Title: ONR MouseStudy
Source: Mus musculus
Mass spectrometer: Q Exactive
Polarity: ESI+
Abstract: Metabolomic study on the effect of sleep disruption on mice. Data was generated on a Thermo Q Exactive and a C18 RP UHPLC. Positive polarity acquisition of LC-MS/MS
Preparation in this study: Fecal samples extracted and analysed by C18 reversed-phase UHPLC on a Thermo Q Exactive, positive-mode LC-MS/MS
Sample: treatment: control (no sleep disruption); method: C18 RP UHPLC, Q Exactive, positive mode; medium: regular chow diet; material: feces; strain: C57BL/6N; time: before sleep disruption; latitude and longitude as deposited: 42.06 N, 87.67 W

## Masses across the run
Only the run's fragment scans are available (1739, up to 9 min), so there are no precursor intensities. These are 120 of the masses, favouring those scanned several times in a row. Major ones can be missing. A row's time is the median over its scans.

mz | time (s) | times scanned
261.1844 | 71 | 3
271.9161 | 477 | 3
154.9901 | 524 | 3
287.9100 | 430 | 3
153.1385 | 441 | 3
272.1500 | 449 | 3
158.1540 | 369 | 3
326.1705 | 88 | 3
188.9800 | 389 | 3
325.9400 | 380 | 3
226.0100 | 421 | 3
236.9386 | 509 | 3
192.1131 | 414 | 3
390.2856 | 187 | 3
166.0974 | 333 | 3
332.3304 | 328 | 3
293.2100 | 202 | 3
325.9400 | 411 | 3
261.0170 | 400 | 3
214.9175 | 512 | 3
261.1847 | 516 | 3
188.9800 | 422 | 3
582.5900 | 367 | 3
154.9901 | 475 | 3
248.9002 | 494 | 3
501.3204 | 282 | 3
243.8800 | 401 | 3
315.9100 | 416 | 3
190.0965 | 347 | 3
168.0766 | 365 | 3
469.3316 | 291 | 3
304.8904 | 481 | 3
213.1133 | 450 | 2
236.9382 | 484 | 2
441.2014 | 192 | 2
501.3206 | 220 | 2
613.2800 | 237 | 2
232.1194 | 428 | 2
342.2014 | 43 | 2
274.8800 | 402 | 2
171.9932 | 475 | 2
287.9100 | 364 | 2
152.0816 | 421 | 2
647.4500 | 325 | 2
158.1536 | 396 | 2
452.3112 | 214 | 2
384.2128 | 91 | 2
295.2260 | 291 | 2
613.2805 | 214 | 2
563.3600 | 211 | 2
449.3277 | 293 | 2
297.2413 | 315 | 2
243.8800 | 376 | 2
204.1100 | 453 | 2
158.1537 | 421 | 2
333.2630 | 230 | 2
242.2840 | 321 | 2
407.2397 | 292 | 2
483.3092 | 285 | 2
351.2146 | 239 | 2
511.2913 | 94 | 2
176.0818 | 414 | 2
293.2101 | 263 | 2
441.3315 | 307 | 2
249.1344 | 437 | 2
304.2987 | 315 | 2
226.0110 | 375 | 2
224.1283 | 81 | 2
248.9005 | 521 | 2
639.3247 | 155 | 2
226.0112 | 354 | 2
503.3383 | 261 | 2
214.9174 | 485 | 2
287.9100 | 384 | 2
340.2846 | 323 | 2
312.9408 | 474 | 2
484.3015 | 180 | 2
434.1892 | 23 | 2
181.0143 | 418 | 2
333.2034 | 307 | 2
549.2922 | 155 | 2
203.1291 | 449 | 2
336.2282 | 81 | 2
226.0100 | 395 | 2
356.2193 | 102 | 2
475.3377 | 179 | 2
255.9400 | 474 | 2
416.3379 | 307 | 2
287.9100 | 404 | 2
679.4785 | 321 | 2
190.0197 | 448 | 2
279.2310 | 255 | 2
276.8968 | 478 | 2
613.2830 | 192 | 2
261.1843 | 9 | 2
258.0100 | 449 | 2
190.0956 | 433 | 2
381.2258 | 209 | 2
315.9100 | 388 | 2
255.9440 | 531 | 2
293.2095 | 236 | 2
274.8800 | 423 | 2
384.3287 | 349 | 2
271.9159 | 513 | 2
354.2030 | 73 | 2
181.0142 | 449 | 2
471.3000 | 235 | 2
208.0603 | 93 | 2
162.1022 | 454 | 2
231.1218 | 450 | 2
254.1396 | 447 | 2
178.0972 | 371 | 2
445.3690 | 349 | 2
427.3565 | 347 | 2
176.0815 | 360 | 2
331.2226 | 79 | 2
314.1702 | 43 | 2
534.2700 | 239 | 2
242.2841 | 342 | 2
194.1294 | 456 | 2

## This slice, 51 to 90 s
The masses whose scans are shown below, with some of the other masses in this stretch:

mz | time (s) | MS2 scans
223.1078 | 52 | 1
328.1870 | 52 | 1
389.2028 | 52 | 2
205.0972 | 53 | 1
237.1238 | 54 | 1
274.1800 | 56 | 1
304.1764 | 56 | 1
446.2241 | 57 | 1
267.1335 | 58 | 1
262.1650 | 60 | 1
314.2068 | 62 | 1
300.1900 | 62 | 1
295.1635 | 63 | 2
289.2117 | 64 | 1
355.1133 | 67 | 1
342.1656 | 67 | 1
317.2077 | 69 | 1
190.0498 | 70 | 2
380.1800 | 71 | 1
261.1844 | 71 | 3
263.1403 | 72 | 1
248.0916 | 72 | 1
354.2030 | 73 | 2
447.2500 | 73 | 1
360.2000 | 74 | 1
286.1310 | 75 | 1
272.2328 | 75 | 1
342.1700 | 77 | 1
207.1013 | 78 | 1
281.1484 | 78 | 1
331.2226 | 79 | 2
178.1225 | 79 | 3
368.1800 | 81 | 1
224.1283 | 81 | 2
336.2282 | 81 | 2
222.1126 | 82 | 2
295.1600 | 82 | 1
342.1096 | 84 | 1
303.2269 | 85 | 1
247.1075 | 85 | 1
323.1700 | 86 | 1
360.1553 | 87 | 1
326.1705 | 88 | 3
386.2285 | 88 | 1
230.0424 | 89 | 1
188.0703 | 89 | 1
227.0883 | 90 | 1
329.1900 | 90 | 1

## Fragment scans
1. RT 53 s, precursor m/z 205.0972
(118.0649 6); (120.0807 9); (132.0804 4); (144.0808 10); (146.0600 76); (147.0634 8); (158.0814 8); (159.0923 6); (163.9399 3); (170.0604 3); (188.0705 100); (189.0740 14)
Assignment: [M+H]+ of Tryptophan (C11H12N2O2); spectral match. NC(Cc1c[nH]c2ccccc12)C(=O)O Alternative with the same formula: O=C(O)CNCc1c[nH]c2ccccc12.
Assigned peaks: 188.0705 = C11H10NO2+ | 170.0604 = C11H8NO+ | 159.0923 = C10H11N2+ | 146.0600 = C9H8NO+ | 144.0808 = C10H10N+ | 132.0804 = C9H10N+ | 118.0649 = C8H8N+

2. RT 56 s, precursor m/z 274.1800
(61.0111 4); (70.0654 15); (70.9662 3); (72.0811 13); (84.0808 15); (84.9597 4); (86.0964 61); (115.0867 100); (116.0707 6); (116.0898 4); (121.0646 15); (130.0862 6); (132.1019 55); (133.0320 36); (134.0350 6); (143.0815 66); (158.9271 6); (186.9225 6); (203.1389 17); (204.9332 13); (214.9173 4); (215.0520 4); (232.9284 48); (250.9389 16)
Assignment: Small ions: 116.0707 C5H10NO2+, 86.0964 C5H12N+, 84.0808 C5H10N+, 72.0811 C4H10N+, 70.0654 C4H8N+. Possible markers: 86.0964 (leucine or isoleucine immonium), 84.0808 (lysine or pipecolate immonium), 70.0654 (proline immonium).

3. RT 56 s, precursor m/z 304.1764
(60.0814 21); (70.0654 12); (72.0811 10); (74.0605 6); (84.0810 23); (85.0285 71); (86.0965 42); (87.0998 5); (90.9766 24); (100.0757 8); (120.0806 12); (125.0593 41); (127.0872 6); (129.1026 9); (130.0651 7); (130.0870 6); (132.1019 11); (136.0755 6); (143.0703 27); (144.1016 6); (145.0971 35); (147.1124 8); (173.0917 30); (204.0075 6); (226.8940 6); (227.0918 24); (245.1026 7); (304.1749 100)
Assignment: CAR 7:1;O2, C14H25NO6, [M+H]+; acylcarnitine by its class-specific fragments. The places of the oxygens and of any double bond are not determined.
Assigned peaks: 304.1749 = C14H26NO6+ (precursor) | 245.1026 = C11H17O6+ | 227.0918 = C11H15O5+ | 144.1016 = C7H14NO2+ | 143.0703 = C7H11O3+ | 136.0755 = C8H10NO+ | 132.1019 = C6H14NO2+ | 130.0870 = C6H12NO2+ | 130.0651 = C9H8N+ | 125.0593 = C7H9O2+ | 120.0806 = C8H10N+ | 100.0757 = C5H10NO+ | 86.0965 = C5H12N+ | 85.0285 = C4H5O2+ | 84.0810 = C5H10N+ | 74.0605 = C3H8NO+ | 72.0811 = C4H10N+ | 70.0654 = C4H8N+ | 60.0814 = C3H10N+

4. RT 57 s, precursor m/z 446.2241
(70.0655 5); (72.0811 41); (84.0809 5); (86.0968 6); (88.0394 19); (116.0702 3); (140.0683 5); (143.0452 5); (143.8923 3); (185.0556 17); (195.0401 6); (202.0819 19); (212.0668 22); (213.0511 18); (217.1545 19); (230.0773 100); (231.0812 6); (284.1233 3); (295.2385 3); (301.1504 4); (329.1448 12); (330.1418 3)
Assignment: Likely formula C18H31N5O8 ([M+H]+, ion C18H32N5O8+).
Chance of each structure for C18H31N5O8 [M+H]+: CC(C)C(NC(=O)C(NC(=O)C(CC(N)=O)NC(=O)C(N)CC(=O)O)C(C)C)C(=O)O (in silico), p=0.18 | not listed, p=0.82
Assigned peaks: 329.1448 = C13H21N4O6+ | 230.0773 = C8H12N3O5+ | 217.1545 = C10H21N2O3+ | 213.0511 = C8H9N2O5+ | 212.0668 = C8H10N3O4+ | 202.0819 = C7H12N3O4+ | 195.0401 = C8H7N2O4+ | 185.0556 = C7H9N2O4+ | 143.0452 = C5H7N2O3+ | 88.0394 = C3H6NO2+ | 86.0968 = C5H12N+ | 84.0809 = C5H10N+ | 72.0811 = C4H10N+ | 70.0655 = C4H8N+

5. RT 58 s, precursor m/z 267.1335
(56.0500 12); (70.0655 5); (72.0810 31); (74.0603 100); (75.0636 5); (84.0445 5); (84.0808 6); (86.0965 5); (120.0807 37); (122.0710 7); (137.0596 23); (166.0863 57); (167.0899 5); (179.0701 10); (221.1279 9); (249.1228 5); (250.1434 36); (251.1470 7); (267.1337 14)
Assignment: Formula C13H18N2O4, ion [M+H]+. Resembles H-Thr-Phe-OH (CC(O)C(N)C(=O)NC(Cc1ccccc1)C(=O)O) but not peak for peak; possibly an isomer.
Assigned peaks: 267.1337 = C13H19N2O4+ (precursor) | 249.1228 = C13H17N2O3+ | 221.1279 = C12H17N2O2+ | 179.0701 = C10H11O3+ | 166.0863 = C9H12NO2+ | 137.0596 = C8H9O2+ | 120.0807 = C8H10N+ | 86.0965 = C5H12N+ | 84.0808 = C5H10N+ | 84.0445 = C4H6NO+ | 74.0603 = C3H8NO+ | 72.0810 = C4H10N+ | 70.0655 = C4H8N+ | 56.0500 = C3H6N+

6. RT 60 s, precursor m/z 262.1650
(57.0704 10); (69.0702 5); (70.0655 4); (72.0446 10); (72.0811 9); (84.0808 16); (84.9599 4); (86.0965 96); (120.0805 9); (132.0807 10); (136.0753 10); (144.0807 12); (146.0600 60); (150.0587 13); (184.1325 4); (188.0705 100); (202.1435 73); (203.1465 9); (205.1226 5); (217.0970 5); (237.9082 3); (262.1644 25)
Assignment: Composition C12H24NO5+; not identified further. This scan alone may not settle the call.
Assigned peaks: 262.1644 = C12H24NO5+ (precursor) | 202.1435 = C10H20NO3+ | 184.1325 = C10H18NO2+ | 146.0600 = C9H8NO+ | 144.0807 = C10H10N+ | 136.0753 = C8H10NO+ | 132.0807 = C9H10N+ | 120.0805 = C8H10N+ | 86.0965 = C5H12N+ | 84.0808 = C5H10N+ | 72.0811 = C4H10N+ | 72.0446 = C3H6NO+ | 69.0702 = C5H9+ | 57.0704 = C4H9+

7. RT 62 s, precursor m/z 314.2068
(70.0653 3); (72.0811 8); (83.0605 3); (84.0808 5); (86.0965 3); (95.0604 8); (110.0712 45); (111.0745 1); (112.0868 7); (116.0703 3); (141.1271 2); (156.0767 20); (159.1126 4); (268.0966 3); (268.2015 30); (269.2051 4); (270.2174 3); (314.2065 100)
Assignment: Level 3: related to the [M+H]+ ion of a known compound, CCCCCCCCC(=O)NC(Cc1c[nH]cn1)C(=O)O, with +H2O (+18.0106 Da). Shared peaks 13, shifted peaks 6. That gives C15H28N3O4+. Suggests water added: a hydrated form, or a less dehydrated ion of the same compound. The scaffold is a hypothesis.
Assigned peaks: 314.2065 = C15H28N3O4+ (precursor) | 270.2174 = C14H28N3O2+ | 268.2015 = C14H26N3O2+ | 156.0767 = C6H10N3O2+ | 141.1271 = C9H17O+ | 116.0703 = C5H10NO2+ | 112.0868 = C5H10N3+ | 110.0712 = C5H8N3+ | 95.0604 = C5H7N2+ | 86.0965 = C5H12N+ | 84.0808 = C5H10N+ | 83.0605 = C4H7N2+ | 72.0811 = C4H10N+ | 70.0653 = C4H8N+

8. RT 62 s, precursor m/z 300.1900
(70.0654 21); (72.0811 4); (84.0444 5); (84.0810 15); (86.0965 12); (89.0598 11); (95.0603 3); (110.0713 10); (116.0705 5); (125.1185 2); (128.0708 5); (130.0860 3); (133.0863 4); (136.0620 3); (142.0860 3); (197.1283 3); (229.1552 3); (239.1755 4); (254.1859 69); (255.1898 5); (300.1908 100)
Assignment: Likely formula C14H25N3O4 ([M+H]+, ion C14H26N3O4+).
Assigned peaks: 300.1908 = C14H26N3O4+ (precursor) | 254.1859 = C13H24N3O2+ | 239.1755 = C13H23N2O2+ | 229.1552 = C11H21N2O3+ | 197.1283 = C10H17N2O2+ | 142.0860 = C7H12NO2+ | 130.0860 = C6H12NO2+ | 128.0708 = C6H10NO2+ | 116.0705 = C5H10NO2+ | 110.0713 = C5H8N3+ | 95.0603 = C5H7N2+ | 86.0965 = C5H12N+ | 84.0810 = C5H10N+ | 84.0444 = C4H6NO+ | 72.0811 = C4H10N+ | 70.0654 = C4H8N+

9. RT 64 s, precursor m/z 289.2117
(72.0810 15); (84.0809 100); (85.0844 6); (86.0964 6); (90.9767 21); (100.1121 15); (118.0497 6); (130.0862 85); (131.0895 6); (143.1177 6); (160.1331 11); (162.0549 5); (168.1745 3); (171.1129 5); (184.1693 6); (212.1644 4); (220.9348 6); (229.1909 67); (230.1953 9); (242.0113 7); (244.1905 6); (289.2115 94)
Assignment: Likely formula C14H28N2O4 ([M+H]+, ion C14H29N2O4+).
Assigned peaks: 289.2115 = C14H29N2O4+ (precursor) | 244.1905 = C13H26NO3+ | 229.1909 = C12H25N2O2+ | 212.1644 = C12H22NO2+ | 184.1693 = C11H22NO+ | 171.1129 = C8H15N2O2+ | 160.1331 = C8H18NO2+ | 143.1177 = C7H15N2O+ | 130.0862 = C6H12NO2+ | 118.0497 = C4H8NO3+ | 100.1121 = C6H14N+ | 86.0964 = C5H12N+ | 84.0809 = C5H10N+ | 72.0810 = C4H10N+

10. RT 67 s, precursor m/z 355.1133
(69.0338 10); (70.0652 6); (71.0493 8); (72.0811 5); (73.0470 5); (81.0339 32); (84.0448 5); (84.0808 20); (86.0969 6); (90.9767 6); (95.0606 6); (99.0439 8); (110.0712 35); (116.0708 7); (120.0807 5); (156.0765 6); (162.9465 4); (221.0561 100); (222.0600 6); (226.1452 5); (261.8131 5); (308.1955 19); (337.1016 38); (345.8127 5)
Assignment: Formula candidates: C13H20N2NaO8+ 0.13. Mass differences fit H2O to 337.1016. Small ions: 116.0708 C5H10NO2+, 95.0606 C5H7N2+, 86.0969 C5H12N+, 84.0808 C5H10N+, 84.0448 C4H6NO+, 81.0339 C5H5O+, 72.0811 C4H10N+, 70.0652 C4H8N+. Possible markers: 84.0808 (lysine or pipecolate immonium).

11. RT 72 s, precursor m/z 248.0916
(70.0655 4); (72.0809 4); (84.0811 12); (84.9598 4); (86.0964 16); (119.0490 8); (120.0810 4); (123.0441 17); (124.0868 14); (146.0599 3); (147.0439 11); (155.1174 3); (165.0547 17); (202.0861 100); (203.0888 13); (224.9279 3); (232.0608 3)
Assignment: Likely formula C13H13NO4 ([M+H]+, ion C13H14NO4+).
Chance of each structure for C13H13NO4 [M+H]+: 2-(but-2-ynoylamino)-3-(4-hydroxyphenyl)propanoic acid, CC#CC(=O)NC(Cc1ccc(O)cc1)C(=O)O, p=0.40 | not listed, p=0.60
Assigned peaks: 202.0861 = C12H12NO2+ | 165.0547 = C9H9O3+ | 147.0439 = C9H7O2+ | 123.0441 = C7H7O2+ | 120.0810 = C8H10N+ | 119.0490 = C8H7O+ | 84.0811 = C5H10N+ | 70.0655 = C4H8N+

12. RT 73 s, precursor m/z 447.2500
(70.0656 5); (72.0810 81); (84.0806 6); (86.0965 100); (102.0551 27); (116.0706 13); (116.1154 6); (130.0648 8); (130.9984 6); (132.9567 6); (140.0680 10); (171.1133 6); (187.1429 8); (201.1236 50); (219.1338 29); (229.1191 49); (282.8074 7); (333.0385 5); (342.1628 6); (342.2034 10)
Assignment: Formula candidates: C24H35N2O6+ 0.09. Small ions: 130.0648 C9H8N+, 116.0706 C5H10NO2+, 102.0551 C4H8NO2+, 86.0965 C5H12N+, 84.0806 C5H10N+, 72.0810 C4H10N+, 70.0656 C4H8N+. Possible markers: 86.0965 (leucine or isoleucine immonium).

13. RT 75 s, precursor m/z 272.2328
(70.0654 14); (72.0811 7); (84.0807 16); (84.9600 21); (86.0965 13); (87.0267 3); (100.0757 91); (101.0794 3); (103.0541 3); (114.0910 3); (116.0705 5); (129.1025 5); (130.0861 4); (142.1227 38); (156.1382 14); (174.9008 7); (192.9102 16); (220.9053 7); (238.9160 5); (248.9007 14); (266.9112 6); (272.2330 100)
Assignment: Composition C14H30N3O2+; not identified further.
Assigned peaks: 272.2330 = C14H30N3O2+ (precursor) | 156.1382 = C9H18NO+ | 142.1227 = C8H16NO+ | 130.0861 = C6H12NO2+ | 129.1025 = C6H13N2O+ | 116.0705 = C5H10NO2+ | 100.0757 = C5H10NO+ | 86.0965 = C5H12N+ | 84.0807 = C5H10N+ | 72.0811 = C4H10N+ | 70.0654 = C4H8N+

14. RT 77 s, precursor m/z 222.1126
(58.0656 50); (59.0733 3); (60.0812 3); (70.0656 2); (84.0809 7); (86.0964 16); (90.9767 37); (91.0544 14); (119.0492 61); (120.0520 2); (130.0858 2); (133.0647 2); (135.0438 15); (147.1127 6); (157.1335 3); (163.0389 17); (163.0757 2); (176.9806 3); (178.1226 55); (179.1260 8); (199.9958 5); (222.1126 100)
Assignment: Composition C12H16NO3+; not identified further.
Chance of each structure for C12H16NO3 [M]+: C[N+](C)(C)CC(=O)c1ccc(C(=O)O)cc1 (in silico), p=0.09 | C[N+](C)(C)C(C(=O)O)C(=O)c1ccccc1 (in silico), p=0.07 | not listed, p=0.84
Assigned peaks: 222.1126 = C12H16NO3+ (precursor) | 178.1226 = C11H16NO+ | 163.0389 = C9H7O3+ | 135.0438 = C8H7O2+ | 119.0492 = C8H7O+ | 91.0544 = C7H7+ | 86.0964 = C5H12N+ | 84.0809 = C5H10N+ | 60.0812 = C3H10N+ | 58.0656 = C3H8N+

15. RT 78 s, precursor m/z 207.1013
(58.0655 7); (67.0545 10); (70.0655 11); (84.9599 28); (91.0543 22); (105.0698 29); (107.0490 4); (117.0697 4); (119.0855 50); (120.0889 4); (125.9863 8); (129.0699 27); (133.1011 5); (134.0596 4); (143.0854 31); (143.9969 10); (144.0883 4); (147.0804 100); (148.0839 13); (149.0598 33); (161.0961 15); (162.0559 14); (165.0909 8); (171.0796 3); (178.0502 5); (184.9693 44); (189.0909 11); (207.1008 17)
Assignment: Mass differences fit H2O to 189.0909, CH2O2 to 161.0961, C2H4O2 to 147.0804, CH2O2 + H2O to 143.0854. Small ions: 143.0854 C11H11+, 129.0699 C10H9+, 119.0855 C9H11+, 105.0698 C8H9+, 91.0543 C7H7+, 70.0655 C4H8N+, 67.0545 C5H7+, 58.0655 C3H8N+. Possible markers: 91.0543 (benzyl or tropylium).

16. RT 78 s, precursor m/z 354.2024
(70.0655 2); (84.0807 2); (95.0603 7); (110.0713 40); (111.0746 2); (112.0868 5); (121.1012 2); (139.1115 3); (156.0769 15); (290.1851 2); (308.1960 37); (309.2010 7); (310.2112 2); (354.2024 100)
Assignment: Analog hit: a known compound | CCCCCCCCC(=O)NC(Cc1c[nH]cn1)C(=O)O | [M+H]+ | delta +58.0055 | +C2H2O2. 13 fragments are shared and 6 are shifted. That gives C17H27N3O5 ([M+H]+). Treat the relationship as a lead only.
Assigned peaks: 354.2024 = C17H28N3O5+ (precursor) | 310.2112 = C16H28N3O3+ | 308.1960 = C16H26N3O3+ | 290.1851 = C16H24N3O2+ | 156.0769 = C6H10N3O2+ | 112.0868 = C5H10N3+ | 110.0713 = C5H8N3+ | 95.0603 = C5H7N2+ | 84.0807 = C5H10N+ | 70.0655 = C4H8N+

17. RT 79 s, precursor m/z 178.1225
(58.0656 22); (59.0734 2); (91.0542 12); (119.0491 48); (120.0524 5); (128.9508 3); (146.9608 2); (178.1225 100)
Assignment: Composition C11H16NO+; not identified further.
Chance of each structure for C11H16NO [M]+: (3-formylphenyl)methyl-trimethylazanium, C[N+](C)(C)Cc1cccc(C=O)c1, p=0.18 | (2-formylphenyl)methyl-trimethylazanium, C[N+](C)(C)Cc1ccccc1C=O, p=0.18 | trimethyl(phenacyl)azanium, C[N+](C)(C)CC(=O)c1ccccc1, p=0.16 | (4-formylphenyl)methyl-trimethylazanium, C[N+](C)(C)Cc1ccc(C=O)cc1, p=0.04 | not listed, p=0.44
Assigned peaks: 178.1225 = C11H16NO+ (precursor) | 119.0491 = C8H7O+ | 91.0542 = C7H7+ | 58.0656 = C3H8N+

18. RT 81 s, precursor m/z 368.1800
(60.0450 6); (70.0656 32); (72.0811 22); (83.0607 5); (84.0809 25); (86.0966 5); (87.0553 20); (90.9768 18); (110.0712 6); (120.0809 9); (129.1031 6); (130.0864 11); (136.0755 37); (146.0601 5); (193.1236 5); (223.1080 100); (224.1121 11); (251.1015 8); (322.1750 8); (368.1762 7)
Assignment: [M+H]+ of C17H25N3O6; a weak lead is Ser-Tyr-Val, CC(C)C(NC(=O)C(Cc1ccc(O)cc1)NC(=O)C(N)CO)C(=O)O or something close to it.
Assigned peaks: 322.1750 = C16H24N3O4+ | 251.1015 = C12H15N2O4+ | 223.1080 = C11H15N2O3+ | 193.1236 = C12H17O2+ | 146.0601 = C9H8NO+ | 136.0755 = C8H10NO+ | 130.0864 = C6H12NO2+ | 129.1031 = C6H13N2O+ | 120.0809 = C8H10N+ | 110.0712 = C5H8N3+ | 87.0553 = C3H7N2O+ | 86.0966 = C5H12N+ | 84.0809 = C5H10N+ | 83.0607 = C4H7N2+ | 72.0811 = C4H10N+ | 70.0656 = C4H8N+ | 60.0450 = C2H6NO+

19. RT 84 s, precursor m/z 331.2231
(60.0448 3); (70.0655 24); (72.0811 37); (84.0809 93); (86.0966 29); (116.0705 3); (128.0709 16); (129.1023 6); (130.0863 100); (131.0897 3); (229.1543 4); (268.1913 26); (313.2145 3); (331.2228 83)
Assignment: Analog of Lys-C8:0 (CCCCCCCC(=O)NC(CCCCN)C(=O)O); mass difference +58.0055, +C2H2O2. (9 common, 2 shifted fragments) So [M+H]+ of C16H30N2O5. The link is tentative.
Assigned peaks: 331.2228 = C16H31N2O5+ (precursor) | 268.1913 = C15H26NO3+ | 130.0863 = C6H12NO2+ | 129.1023 = C6H13N2O+ | 128.0709 = C6H10NO2+ | 116.0705 = C5H10NO2+ | 86.0966 = C5H12N+ | 84.0809 = C5H10N+ | 72.0811 = C4H10N+ | 70.0655 = C4H8N+

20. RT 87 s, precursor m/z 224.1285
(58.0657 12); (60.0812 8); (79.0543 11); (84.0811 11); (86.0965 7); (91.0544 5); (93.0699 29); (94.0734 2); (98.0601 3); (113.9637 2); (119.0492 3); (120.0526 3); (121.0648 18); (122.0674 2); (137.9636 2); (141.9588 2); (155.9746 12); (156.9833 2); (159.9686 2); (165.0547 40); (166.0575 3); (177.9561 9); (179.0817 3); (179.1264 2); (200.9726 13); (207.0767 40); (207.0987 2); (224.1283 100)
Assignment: Composition C12H18NO3+; not identified further.
Assigned peaks: 224.1283 = C12H18NO3+ (precursor) | 165.0547 = C9H9O3+ | 121.0648 = C8H9O+ | 119.0492 = C8H7O+ | 98.0601 = C5H8NO+ | 93.0699 = C7H9+ | 91.0544 = C7H7+ | 86.0965 = C5H12N+ | 84.0811 = C5H10N+ | 79.0543 = C6H7+ | 60.0812 = C3H10N+ | 58.0657 = C3H8N+

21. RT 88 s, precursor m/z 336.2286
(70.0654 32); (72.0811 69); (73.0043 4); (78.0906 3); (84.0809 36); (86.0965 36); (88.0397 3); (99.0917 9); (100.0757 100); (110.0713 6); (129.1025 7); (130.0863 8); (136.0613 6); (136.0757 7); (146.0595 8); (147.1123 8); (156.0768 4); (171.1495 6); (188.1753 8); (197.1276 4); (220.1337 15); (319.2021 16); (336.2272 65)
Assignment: Likely formula C18H29N3O3 ([M+H]+, ion C18H30N3O3+).
Assigned peaks: 336.2272 = C18H30N3O3+ (precursor) | 319.2021 = C18H27N2O3+ | 220.1337 = C13H18NO2+ | 188.1753 = C9H22N3O+ | 171.1495 = C9H19N2O+ | 147.1123 = C6H15N2O2+ | 146.0595 = C9H8NO+ | 136.0757 = C8H10NO+ | 130.0863 = C6H12NO2+ | 129.1025 = C6H13N2O+ | 110.0713 = C5H8N3+ | 100.0757 = C5H10NO+ | 99.0917 = C5H11N2+ | 86.0965 = C5H12N+ | 84.0809 = C5H10N+ | 72.0811 = C4H10N+ | 70.0654 = C4H8N+

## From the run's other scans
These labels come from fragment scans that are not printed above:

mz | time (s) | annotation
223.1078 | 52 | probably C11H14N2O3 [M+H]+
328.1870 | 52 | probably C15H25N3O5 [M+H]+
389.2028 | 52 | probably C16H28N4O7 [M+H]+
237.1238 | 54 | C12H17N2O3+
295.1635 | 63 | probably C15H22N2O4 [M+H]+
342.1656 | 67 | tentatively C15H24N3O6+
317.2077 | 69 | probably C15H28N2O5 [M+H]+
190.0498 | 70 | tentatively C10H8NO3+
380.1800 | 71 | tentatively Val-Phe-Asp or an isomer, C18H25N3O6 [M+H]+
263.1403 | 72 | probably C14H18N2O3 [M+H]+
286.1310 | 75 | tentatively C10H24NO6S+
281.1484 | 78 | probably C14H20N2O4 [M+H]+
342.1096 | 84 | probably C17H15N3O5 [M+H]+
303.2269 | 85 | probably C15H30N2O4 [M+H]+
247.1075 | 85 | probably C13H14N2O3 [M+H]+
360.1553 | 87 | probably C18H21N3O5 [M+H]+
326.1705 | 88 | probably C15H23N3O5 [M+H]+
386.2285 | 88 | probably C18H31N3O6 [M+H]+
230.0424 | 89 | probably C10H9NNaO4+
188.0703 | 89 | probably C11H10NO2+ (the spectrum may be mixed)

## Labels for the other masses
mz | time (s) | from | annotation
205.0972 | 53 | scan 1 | putatively Tryptophan or an isomer, C11H12N2O2 [M+H]+
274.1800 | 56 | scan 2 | unknown
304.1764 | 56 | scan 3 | CAR 7:1;O2, C14H25NO6 [M+H]+
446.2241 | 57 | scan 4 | probably C18H31N5O8 [M+H]+
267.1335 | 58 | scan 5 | tentatively H-Thr-Phe-OH or an isomer, C13H18N2O4 [M+H]+
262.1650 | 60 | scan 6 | probably C12H24NO5+
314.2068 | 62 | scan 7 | C15H28N3O4+
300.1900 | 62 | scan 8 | probably C14H25N3O4 [M+H]+
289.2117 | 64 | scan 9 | probably C14H28N2O4 [M+H]+
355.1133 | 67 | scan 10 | unknown
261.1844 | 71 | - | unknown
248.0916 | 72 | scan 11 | probably C13H13NO4 [M+H]+
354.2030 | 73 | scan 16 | probably C17H27N3O5 [M+H]+
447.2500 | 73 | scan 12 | unknown
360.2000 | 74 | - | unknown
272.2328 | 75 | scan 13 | C14H30N3O2+
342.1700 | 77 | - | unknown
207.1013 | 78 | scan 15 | unknown
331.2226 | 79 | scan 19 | probably C16H30N2O5 [M+H]+
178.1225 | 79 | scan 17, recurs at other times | C11H16NO+ (perhaps background, or a peak's tail)
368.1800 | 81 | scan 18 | tentatively Ser-Tyr-Val or an isomer, C17H25N3O6 [M+H]+
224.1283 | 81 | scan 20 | C12H18NO3+
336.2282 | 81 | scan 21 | probably C18H29N3O3 [M+H]+
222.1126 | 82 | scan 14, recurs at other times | C12H16NO3+ (perhaps background, or a peak's tail)
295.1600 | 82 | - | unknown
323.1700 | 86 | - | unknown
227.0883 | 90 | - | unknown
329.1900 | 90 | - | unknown